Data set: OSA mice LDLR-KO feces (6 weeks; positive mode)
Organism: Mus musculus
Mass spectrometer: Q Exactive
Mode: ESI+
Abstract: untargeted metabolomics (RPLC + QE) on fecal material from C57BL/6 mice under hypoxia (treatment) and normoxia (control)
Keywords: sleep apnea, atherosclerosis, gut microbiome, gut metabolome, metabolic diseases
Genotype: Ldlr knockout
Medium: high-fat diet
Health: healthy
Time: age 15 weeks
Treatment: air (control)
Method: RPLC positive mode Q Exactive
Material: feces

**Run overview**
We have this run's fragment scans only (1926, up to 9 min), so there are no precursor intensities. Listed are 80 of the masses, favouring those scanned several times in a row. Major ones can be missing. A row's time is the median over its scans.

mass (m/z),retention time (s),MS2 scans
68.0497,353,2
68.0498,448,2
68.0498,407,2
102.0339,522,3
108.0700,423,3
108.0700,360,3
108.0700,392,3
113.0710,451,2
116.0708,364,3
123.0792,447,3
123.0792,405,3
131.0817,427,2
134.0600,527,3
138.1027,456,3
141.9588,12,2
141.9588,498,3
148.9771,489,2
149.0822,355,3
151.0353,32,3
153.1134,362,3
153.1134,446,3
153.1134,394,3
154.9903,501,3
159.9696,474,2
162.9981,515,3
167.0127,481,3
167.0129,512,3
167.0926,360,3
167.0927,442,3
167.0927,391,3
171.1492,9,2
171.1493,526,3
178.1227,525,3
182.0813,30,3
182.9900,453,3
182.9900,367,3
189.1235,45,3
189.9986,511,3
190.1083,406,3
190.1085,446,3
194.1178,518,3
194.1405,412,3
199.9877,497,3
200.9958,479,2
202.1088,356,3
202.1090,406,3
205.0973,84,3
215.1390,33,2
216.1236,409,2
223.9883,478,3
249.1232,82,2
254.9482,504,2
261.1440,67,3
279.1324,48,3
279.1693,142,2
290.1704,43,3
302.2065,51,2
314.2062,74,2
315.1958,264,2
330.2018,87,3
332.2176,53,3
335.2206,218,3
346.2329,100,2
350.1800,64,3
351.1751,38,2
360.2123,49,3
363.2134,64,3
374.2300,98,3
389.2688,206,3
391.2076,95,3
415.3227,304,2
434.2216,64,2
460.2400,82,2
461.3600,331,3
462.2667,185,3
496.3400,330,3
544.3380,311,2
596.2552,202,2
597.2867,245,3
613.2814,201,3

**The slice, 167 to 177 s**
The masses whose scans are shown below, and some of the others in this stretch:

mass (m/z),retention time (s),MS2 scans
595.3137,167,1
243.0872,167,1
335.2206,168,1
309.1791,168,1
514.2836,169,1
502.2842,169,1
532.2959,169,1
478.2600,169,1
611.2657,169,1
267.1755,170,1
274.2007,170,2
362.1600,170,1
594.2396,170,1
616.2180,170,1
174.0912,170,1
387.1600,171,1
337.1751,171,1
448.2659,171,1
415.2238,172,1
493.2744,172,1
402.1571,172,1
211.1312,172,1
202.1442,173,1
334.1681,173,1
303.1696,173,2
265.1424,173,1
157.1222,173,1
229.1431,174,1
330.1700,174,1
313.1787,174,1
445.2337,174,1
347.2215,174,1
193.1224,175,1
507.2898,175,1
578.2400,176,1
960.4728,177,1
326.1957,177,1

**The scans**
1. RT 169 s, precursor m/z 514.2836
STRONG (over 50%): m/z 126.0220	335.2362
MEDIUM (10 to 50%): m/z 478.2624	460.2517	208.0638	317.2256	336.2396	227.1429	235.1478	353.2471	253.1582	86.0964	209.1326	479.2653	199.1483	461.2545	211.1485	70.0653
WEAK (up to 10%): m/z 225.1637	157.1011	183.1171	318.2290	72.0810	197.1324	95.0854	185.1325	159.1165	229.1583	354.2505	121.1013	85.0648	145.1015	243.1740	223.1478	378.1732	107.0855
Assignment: The ion is C26H44NO7S+.
Annotated peaks:
  70.0653 C4H8N+
  72.0810 C4H10N+
  85.0648 C5H9O+
  86.0964 C5H12N+
  95.0854 C7H11+
  107.0855 C8H11+
  121.1013 C9H13+
  126.0220 C2H8NO3S+
  145.1015 C11H13+
  157.1011 C12H13+
  159.1165 C12H15+
  183.1171 C14H15+
  185.1325 C14H17+
  197.1324 C15H17+
  199.1483 C15H19+
  208.0638 C7H14NO4S+
  209.1326 C16H17+
  211.1485 C16H19+
  223.1478 C17H19+
  225.1637 C17H21+
  227.1429 C16H19O+
  229.1583 C16H21O+
  235.1478 C18H19+
  243.1740 C17H23O+
  253.1582 C18H21O+
  317.2256 C24H29+
  335.2362 C24H31O+
  353.2471 C24H33O2+
  460.2517 C26H38NO4S+ (3 H2O lost)
  478.2624 C26H40NO5S+ (2 H2O lost)

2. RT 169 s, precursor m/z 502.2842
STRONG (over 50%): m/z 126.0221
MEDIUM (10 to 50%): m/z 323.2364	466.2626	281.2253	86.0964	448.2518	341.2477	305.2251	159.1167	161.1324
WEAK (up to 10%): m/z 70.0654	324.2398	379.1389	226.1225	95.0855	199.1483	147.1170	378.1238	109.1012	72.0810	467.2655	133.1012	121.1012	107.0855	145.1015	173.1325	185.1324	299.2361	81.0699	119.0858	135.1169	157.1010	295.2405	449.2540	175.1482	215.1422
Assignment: Likely formula C25H43NO7S ([M+H]+, ion C25H44NO7S+).
Ranked candidates for C25H43NO7S [M+H]+:
  CC(CC(=O)NCCS(=O)(=O)O)C1CCC2C3C(O)C(O)C4CC(O)CCC4(C)C3CCC12C (in silico) (0.13)
  CC(CC(=O)NCCS(=O)(=O)O)C1CCC2C3C(O)CC4CC(O)CCC4(C)C3CC(O)C12C (0.06)
  CC12CCC(O)CC1CC(O)C1C2CCC2(C)C(C(CO)CC(=O)NCCS(=O)(=O)O)CCC12 (in silico) (0.03)
  not listed (0.78)
Annotated peaks:
  70.0654 C4H8N+
  72.0810 C4H10N+
  81.0699 C6H9+
  86.0964 C5H12N+
  95.0855 C7H11+
  107.0855 C8H11+
  109.1012 C8H13+
  119.0858 C9H11+
  121.1012 C9H13+
  126.0221 C2H8NO3S+
  133.1012 C10H13+
  135.1169 C10H15+
  145.1015 C11H13+
  147.1170 C11H15+
  157.1010 C12H13+
  159.1167 C12H15+
  161.1324 C12H17+
  173.1325 C13H17+
  175.1482 C13H19+
  185.1324 C14H17+
  199.1483 C15H19+
  215.1422 C15H19O+
  226.1225 C15H16NO+
  295.2405 C22H31+
  299.2361 C21H31O+
  305.2251 C23H29+
  323.2364 C23H31O+
  341.2477 C23H33O2+
  448.2518 C25H38NO4S+ (3 H2O lost)
  466.2626 C25H40NO5S+ (2 H2O lost)

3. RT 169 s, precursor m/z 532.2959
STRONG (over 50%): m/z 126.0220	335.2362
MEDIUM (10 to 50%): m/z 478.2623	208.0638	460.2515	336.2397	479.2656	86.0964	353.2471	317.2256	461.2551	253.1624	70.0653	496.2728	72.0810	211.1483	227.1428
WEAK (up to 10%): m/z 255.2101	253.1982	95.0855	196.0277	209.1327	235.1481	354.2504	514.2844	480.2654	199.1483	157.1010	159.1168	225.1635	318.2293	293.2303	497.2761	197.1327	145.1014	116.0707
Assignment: The ion is C26H46NO8S+.
Annotated peaks:
  70.0653 C4H8N+
  72.0810 C4H10N+
  86.0964 C5H12N+
  95.0855 C7H11+
  116.0707 C5H10NO2+
  126.0220 C2H8NO3S+
  145.1014 C11H13+
  157.1010 C12H13+
  159.1168 C12H15+
  196.0277 C5H10NO5S+
  197.1327 C15H17+
  199.1483 C15H19+
  208.0638 C7H14NO4S+
  209.1327 C16H17+
  211.1483 C16H19+
  225.1635 C17H21+
  227.1428 C16H19O+
  235.1481 C18H19+
  253.1624 C15H25OS+
  253.1982 C16H29S+
  255.2101 C19H27+
  293.2303 C19H33S+
  317.2256 C24H29+
  335.2362 C24H31O+
  353.2471 C24H33O2+
  460.2515 C26H38NO4S+
  461.2551 C23H41O7S+ (C3H5NO lost)
  478.2623 C26H40NO5S+ (3 H2O lost)
  479.2656 C23H43O8S+ (C3H3N lost)
  496.2728 C26H42NO6S+ (2 H2O lost)
  514.2844 C26H44NO7S+ (H2O lost)

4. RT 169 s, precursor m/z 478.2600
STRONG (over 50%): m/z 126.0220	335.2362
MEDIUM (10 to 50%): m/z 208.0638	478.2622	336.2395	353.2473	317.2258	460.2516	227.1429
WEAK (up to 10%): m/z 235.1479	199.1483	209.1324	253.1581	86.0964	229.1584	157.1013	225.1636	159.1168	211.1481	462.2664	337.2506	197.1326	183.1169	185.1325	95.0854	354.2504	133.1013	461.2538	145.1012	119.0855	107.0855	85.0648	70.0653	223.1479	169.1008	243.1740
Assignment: The ion is C26H40NO5S+. Possibly formed in the source.
Annotated peaks:
  70.0653 C4H8N+
  85.0648 C5H9O+
  86.0964 C5H12N+
  95.0854 C7H11+
  107.0855 C8H11+
  119.0855 C9H11+
  126.0220 C2H8NO3S+
  133.1013 C10H13+
  145.1012 C11H13+
  157.1013 C12H13+
  159.1168 C12H15+
  169.1008 C13H13+
  183.1169 C14H15+
  185.1325 C14H17+
  197.1326 C15H17+
  199.1483 C15H19+
  208.0638 C7H14NO4S+
  209.1324 C16H17+
  211.1481 C16H19+
  223.1479 C17H19+
  225.1636 C17H21+
  227.1429 C16H19O+
  229.1584 C16H21O+
  235.1479 C18H19+
  243.1740 C17H23O+
  253.1581 C18H21O+
  317.2258 C24H29+
  335.2362 C24H31O+
  337.2506 C24H33O+
  353.2473 C24H33O2+
  460.2516 C26H38NO4S+ (H2O lost)
  478.2622 C26H40NO5S+ (precursor)

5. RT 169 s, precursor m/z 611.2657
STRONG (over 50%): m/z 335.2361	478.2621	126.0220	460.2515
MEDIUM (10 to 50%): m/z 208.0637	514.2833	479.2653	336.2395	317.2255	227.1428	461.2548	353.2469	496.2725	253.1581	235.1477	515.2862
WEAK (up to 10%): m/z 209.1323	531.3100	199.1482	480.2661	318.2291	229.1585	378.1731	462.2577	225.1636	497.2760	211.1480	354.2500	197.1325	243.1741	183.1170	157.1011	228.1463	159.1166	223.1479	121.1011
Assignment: Likely formula C26H43NO10S2 ([M+NH4]+, ion C26H47N2O10S2+). Likely class: Steroids and steroid derivatives.
Annotated peaks:
  126.0220 C2H8NO3S+
  157.1011 C12H13+
  183.1170 C14H15+
  197.1325 C15H17+
  199.1482 C15H19+
  208.0637 C7H14NO4S+
  211.1480 C16H19+
  225.1636 C17H21+
  227.1428 C16H19O+
  229.1585 C16H21O+
  243.1741 C17H23O+
  460.2515 C22H38NO9+
  478.2621 C22H40NO10+
  514.2833 C26H44NO7S+ (H3NO3S lost)
  531.3100 C26H47N2O7S+ (SO3 lost)

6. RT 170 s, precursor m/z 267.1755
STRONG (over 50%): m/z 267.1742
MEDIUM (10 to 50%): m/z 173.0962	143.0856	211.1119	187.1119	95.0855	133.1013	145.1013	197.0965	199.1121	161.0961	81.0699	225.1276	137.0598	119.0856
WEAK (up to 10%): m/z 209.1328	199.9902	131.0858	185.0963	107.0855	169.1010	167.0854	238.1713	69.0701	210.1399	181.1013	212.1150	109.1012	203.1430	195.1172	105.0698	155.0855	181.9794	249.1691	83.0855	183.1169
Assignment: The ion is C19H23O+.
Annotated peaks:
  69.0701 C5H9+
  81.0699 C6H9+
  83.0855 C6H11+
  95.0855 C7H11+
  105.0698 C8H9+
  107.0855 C8H11+
  109.1012 C8H13+
  119.0856 C9H11+
  131.0858 C10H11+
  133.1013 C10H13+
  143.0856 C11H11+
  145.1013 C11H13+
  155.0855 C12H11+
  161.0961 C11H13O+
  167.0854 C13H11+
  169.1010 C13H13+ (C6H10O lost)
  173.0962 C12H13O+ (C7H10 lost)
  181.1013 C14H13+ (C5H10O lost)
  183.1169 C14H15+ (C5H8O lost)
  185.0963 C13H13O+ (C6H10 lost)
  187.1119 C13H15O+ (C6H8 lost)
  195.1172 C15H15+ (C4H8O lost)
  197.0965 C14H13O+ (C5H10 lost)
  199.1121 C14H15O+ (C5H8 lost)
  203.1430 C14H19O+ (C5H4 lost)
  209.1328 C16H17+ (C3H6O lost)
  210.1399 C16H18+•
  211.1119 C15H15O+ (C4H8 lost)
  225.1276 C16H17O+ (C3H6 lost)
  238.1713 C18H22+•
  267.1742 C19H23O+ (precursor)

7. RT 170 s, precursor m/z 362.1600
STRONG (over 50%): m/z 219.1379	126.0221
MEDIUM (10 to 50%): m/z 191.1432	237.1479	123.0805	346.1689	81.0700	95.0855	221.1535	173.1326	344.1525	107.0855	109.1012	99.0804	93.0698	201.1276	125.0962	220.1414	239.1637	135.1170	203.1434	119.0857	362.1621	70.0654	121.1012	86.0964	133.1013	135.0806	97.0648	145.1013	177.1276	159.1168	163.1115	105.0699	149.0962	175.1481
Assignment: Tentative composition C16H28NO6S+.
Annotated peaks:
  70.0654 C4H8N+
  81.0700 C6H9+
  86.0964 C5H12N+
  93.0698 C7H9+
  95.0855 C7H11+
  97.0648 C6H9O+
  99.0804 C6H11O+
  105.0699 C8H9+
  107.0855 C8H11+
  109.1012 C8H13+
  119.0857 C9H11+
  121.1012 C9H13+
  123.0805 C8H11O+
  125.0962 C8H13O+
  126.0221 C2H8NO3S+
  133.1013 C10H13+
  135.0806 C9H11O+
  135.1170 C10H15+
  145.1013 C11H13+
  149.0962 C10H13O+
  159.1168 C12H15+
  163.1115 C11H15O+
  173.1326 C13H17+
  175.1481 C13H19+
  177.1276 C12H17O+
  191.1432 C13H19O+
  201.1276 C14H17O+
  203.1434 C14H19O+
  219.1379 C14H19O2+
  221.1535 C14H21O2+
  237.1479 C14H21O3+
  239.1637 C14H23O3+
  344.1525 C16H26NO5S+ (H2O lost)
  362.1621 C16H28NO6S+ (precursor)

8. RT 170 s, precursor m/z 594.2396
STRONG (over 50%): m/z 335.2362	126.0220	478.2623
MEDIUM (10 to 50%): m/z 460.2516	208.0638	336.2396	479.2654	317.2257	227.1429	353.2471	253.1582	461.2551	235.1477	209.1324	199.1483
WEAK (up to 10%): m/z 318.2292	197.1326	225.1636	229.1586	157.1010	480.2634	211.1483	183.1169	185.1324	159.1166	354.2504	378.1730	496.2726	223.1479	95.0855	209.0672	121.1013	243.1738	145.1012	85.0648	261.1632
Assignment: Elutes with scan 5, and the two masses fit one molecule, C26H43NO10S2, as [M+NH4]+ there and [M+H]+ here. So this ion is probably C26H44NO10S2+.
Ranked candidates for C26H43NO10S2 [M+H]+:
  CC(CCC(=O)NCCS(=O)(=O)O)C1CCC2C3C(=O)CC4CC(OS(=O)(=O)O)CCC4(C)C3CC(O)C12C (in silico) (0.04)
  CC(CCC(=O)NCCS(=O)(=O)O)C1CCC2C3C(OS(=O)(=O)O)CC4CC(=O)CCC4(C)C3CC(O)C12C (in silico) (0.03)
  CC(CCC(=O)NCCS(=O)(=O)O)C1CCC2C3C(O)CC4CC(=O)CCC4(C)C3CC(OS(=O)(=O)O)C12C (in silico) (0.03)
  not listed (0.90)
Annotated peaks:
  85.0648 C5H9O+
  95.0855 C7H11+
  121.1013 C9H13+
  126.0220 C2H8NO3S+
  145.1012 C11H13+
  157.1010 C12H13+
  159.1166 C12H15+
  183.1169 C14H15+
  185.1324 C14H17+
  197.1326 C15H17+
  199.1483 C15H19+
  208.0638 C7H14NO4S+
  209.1324 C16H17+
  211.1483 C16H19+
  223.1479 C17H19+
  225.1636 C17H21+
  227.1429 C16H19O+
  229.1586 C16H21O+
  235.1477 C18H19+
  243.1738 C17H23O+
  253.1582 C18H21O+
  317.2257 C24H29+
  335.2362 C24H31O+
  353.2471 C24H33O2+
  378.1730 C20H28NO4S+
  460.2516 C22H38NO9+
  478.2623 C22H40NO10+
  480.2634 C22H42NO8S+
  496.2726 C26H42NO6S+ (H2O4S lost)

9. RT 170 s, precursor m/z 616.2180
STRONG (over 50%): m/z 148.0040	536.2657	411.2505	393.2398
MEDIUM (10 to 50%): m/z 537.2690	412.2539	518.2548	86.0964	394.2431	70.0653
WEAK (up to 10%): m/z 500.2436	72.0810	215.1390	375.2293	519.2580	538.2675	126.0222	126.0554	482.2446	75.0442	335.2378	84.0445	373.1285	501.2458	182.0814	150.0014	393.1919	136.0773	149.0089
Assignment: Elutes with scan 5, and the two masses fit one molecule, C26H43NO10S2, as [M+NH4]+ there and [M+Na]+ here. That would make the ion C26H43NNaO10S2+.
Ranked candidates for C26H43NO10S2 [M+Na]+:
  CC(CCC(=O)NCCS(=O)(=O)O)C1CCC2C3C(=O)CC4CC(OS(=O)(=O)O)CCC4(C)C3CC(O)C12C (in silico) (0.07)
  CC(CCC(=O)NCCS(=O)(=O)O)C1CCC2C3C(OS(=O)(=O)O)CC4CC(=O)CCC4(C)C3CC(O)C12C (in silico) (0.04)
  not listed (0.89)
Annotated peaks:
  70.0653 C4H8N+
  72.0810 C4H10N+
  86.0964 C5H12N+
  411.2505 C24H36NaO4+
  518.2548 C26H41NNaO6S+ (H2O4S lost)
  536.2657 C26H43NNaO7S+ (SO3 lost)

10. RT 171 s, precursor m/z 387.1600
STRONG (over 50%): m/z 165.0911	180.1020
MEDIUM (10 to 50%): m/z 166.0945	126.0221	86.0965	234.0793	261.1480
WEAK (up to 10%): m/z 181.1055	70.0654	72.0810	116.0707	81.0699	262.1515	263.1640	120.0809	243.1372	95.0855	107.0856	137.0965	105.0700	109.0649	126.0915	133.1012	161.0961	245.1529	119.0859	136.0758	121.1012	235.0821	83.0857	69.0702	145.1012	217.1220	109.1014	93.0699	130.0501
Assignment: By mass alone: 86.0965 C5H12N+, 72.0810 C4H10N+, 70.0654 C4H8N+.

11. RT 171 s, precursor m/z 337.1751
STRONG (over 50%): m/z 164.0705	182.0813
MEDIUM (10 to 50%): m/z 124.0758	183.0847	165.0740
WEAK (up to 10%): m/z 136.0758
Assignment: Tentative composition C17H25N2O5+. This ion alone may not settle the call.
Annotated peaks:
  124.0758 C7H10NO+
  136.0758 C8H10NO+
  164.0705 C9H10NO2+
  182.0813 C9H12NO3+

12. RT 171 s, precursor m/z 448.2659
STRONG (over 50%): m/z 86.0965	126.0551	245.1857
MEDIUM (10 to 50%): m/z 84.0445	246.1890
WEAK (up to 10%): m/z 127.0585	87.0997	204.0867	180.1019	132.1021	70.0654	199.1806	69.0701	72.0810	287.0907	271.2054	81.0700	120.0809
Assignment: Neutral losses: C8H13NO5 to 245.1857. By mass alone: 86.0965 C5H12N+, 84.0445 C4H6NO+. Possible markers: 86.0965 (leucine or isoleucine immonium), 84.0445 (glutamate or glutamine fragment). Candidate ion formulas, none certain: C20H38N3O8+, score 0.11.

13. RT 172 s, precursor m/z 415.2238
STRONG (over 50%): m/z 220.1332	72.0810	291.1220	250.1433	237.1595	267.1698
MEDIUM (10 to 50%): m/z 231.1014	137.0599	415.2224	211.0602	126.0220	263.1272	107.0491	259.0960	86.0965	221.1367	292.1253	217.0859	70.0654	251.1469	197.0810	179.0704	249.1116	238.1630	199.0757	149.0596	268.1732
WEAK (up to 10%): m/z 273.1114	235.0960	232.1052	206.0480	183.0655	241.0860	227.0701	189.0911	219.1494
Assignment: Probably not a sample metabolite as such: calcium adduct ion, CaC17H35N4O5+.

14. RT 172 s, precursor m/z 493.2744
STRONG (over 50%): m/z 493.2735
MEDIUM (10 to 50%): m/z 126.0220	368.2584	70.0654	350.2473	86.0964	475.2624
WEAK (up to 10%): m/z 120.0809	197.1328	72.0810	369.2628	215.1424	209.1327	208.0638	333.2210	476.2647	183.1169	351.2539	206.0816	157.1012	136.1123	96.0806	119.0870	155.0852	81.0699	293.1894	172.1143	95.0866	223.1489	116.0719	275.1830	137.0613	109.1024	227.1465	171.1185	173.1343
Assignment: Neutral losses: H2O to 475.2624. By mass alone: 157.1012 C12H13+, 155.0852 C12H11+, 136.1123 C9H14N+, 120.0809 C8H10N+, 96.0806 C6H10N+, 95.0866 C7H11+, 86.0964 C5H12N+, 81.0699 C6H9+, 72.0810 C4H10N+, 70.0654 C4H8N+. Possible markers: 120.0809 (phenylalanine immonium), 86.0964 (leucine or isoleucine immonium), 70.0654 (proline immonium). Candidate ion formulas, none certain: C26H41N2O5S+, score 0.32.

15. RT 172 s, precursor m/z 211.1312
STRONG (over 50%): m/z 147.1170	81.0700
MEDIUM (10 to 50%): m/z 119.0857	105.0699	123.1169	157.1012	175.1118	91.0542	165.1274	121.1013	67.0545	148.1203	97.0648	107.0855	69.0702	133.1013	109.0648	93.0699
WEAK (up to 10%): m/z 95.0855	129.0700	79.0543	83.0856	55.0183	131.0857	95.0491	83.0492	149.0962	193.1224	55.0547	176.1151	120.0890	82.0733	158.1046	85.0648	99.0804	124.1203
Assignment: The ion is C12H19O3+. Possibly formed in the source.
Annotated peaks:
  55.0183 C3H3O+
  55.0547 C4H7+
  67.0545 C5H7+
  69.0702 C5H9+
  79.0543 C6H7+
  81.0700 C6H9+
  83.0492 C5H7O+
  83.0856 C6H11+
  91.0542 C7H7+
  93.0699 C7H9+
  95.0491 C6H7O+
  95.0855 C7H11+
  97.0648 C6H9O+
  105.0699 C8H9+
  107.0855 C8H11+
  109.0648 C7H9O+
  119.0857 C9H11+ (C3H8O3 lost)
  121.1013 C9H13+ (C3H6O3 lost)
  123.1169 C9H15+ (C3H4O3 lost)
  129.0700 C10H9+
  131.0857 C10H11+
  133.1013 C10H13+ (C2H6O3 lost)
  147.1170 C11H15+ (CH2O2 + H2O lost)
  149.0962 C10H13O+ (C2H6O2 lost)
  157.1012 C12H13+ (3 H2O lost)
  165.1274 C11H17O+ (CH2O2 lost)
  175.1118 C12H15O+ (2 H2O lost)
  193.1224 C12H17O2+ (H2O lost)

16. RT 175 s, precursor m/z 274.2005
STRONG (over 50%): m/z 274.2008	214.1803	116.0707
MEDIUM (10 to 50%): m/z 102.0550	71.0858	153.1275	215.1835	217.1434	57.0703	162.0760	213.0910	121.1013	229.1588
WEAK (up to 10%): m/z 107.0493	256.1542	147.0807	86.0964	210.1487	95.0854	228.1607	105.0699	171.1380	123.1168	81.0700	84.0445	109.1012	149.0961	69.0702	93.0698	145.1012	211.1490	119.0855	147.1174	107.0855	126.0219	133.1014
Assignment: Likely formula C14H27NO4 ([M+H]+, ion C14H28NO4+). Likely class: Carboxylic acids and derivatives.
Annotated peaks:
  57.0703 C4H9+
  69.0702 C5H9+
  71.0858 C5H11+
  81.0700 C6H9+
  84.0445 C4H6NO+
  86.0964 C5H12N+
  93.0698 C7H9+
  95.0854 C7H11+
  102.0550 C4H8NO2+
  105.0699 C8H9+
  107.0493 C7H7O+
  107.0855 C8H11+
  109.1012 C8H13+
  116.0707 C5H10NO2+
  119.0855 C9H11+
  121.1013 C9H13+
  123.1168 C9H15+
  133.1014 C10H13+
  145.1012 C11H13+
  147.0807 C10H11O+
  147.1174 C11H15+
  149.0961 C10H13O+
  153.1275 C10H17O+
  162.0760 C6H12NO4+
  171.1380 C10H19O2+
  210.1487 C12H20NO2+
  214.1803 C12H24NO2+ (C2H4O2 lost)
  217.1434 C11H21O4+ (C3H7N lost)
  228.1607 C12H22NO3+ (C2H6O lost)
  274.2008 C14H28NO4+ (precursor)

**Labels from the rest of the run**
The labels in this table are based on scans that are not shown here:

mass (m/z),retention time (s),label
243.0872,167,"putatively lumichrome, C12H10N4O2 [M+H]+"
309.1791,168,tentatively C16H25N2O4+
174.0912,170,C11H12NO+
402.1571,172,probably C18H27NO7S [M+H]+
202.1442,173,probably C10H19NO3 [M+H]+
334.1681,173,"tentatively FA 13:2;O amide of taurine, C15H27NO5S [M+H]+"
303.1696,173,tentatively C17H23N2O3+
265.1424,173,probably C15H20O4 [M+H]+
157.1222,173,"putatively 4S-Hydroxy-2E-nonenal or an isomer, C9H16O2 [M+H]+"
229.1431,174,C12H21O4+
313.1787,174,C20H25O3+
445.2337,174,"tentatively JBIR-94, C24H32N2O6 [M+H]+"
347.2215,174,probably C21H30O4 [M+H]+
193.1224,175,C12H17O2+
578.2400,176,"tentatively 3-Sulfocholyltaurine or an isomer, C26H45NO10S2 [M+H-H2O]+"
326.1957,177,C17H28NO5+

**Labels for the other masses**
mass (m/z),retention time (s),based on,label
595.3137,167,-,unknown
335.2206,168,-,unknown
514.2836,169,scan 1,C26H44NO7S+
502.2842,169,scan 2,probably C25H43NO7S [M+H]+
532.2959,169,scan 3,C26H46NO8S+
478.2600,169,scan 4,C26H40NO5S+
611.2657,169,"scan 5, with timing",probably [M+NH4]+ of the molecule that gives 594.2396 (C26H43NO10S2)
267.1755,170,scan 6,C19H23O+
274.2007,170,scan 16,probably C14H27NO4 [M+H]+
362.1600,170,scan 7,tentatively C16H28NO6S+
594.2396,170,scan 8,probably C26H43NO10S2 [M+H]+
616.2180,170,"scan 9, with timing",probably [M+Na]+ of the molecule that gives 594.2396 (C26H43NO10S2)
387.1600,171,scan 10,unknown
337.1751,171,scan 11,tentatively C17H25N2O5+
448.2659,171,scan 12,unknown
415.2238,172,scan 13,probably a calcium adduct ion
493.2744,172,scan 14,unknown
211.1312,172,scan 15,C12H19O3+
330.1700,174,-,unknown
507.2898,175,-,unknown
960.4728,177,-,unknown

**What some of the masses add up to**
- At 170 s, 3 masses probably come from one molecule, C26H43NO10S2: 594.2396 [M+H]+, 616.2180 [M+Na]+ and 611.2657 [M+NH4]+.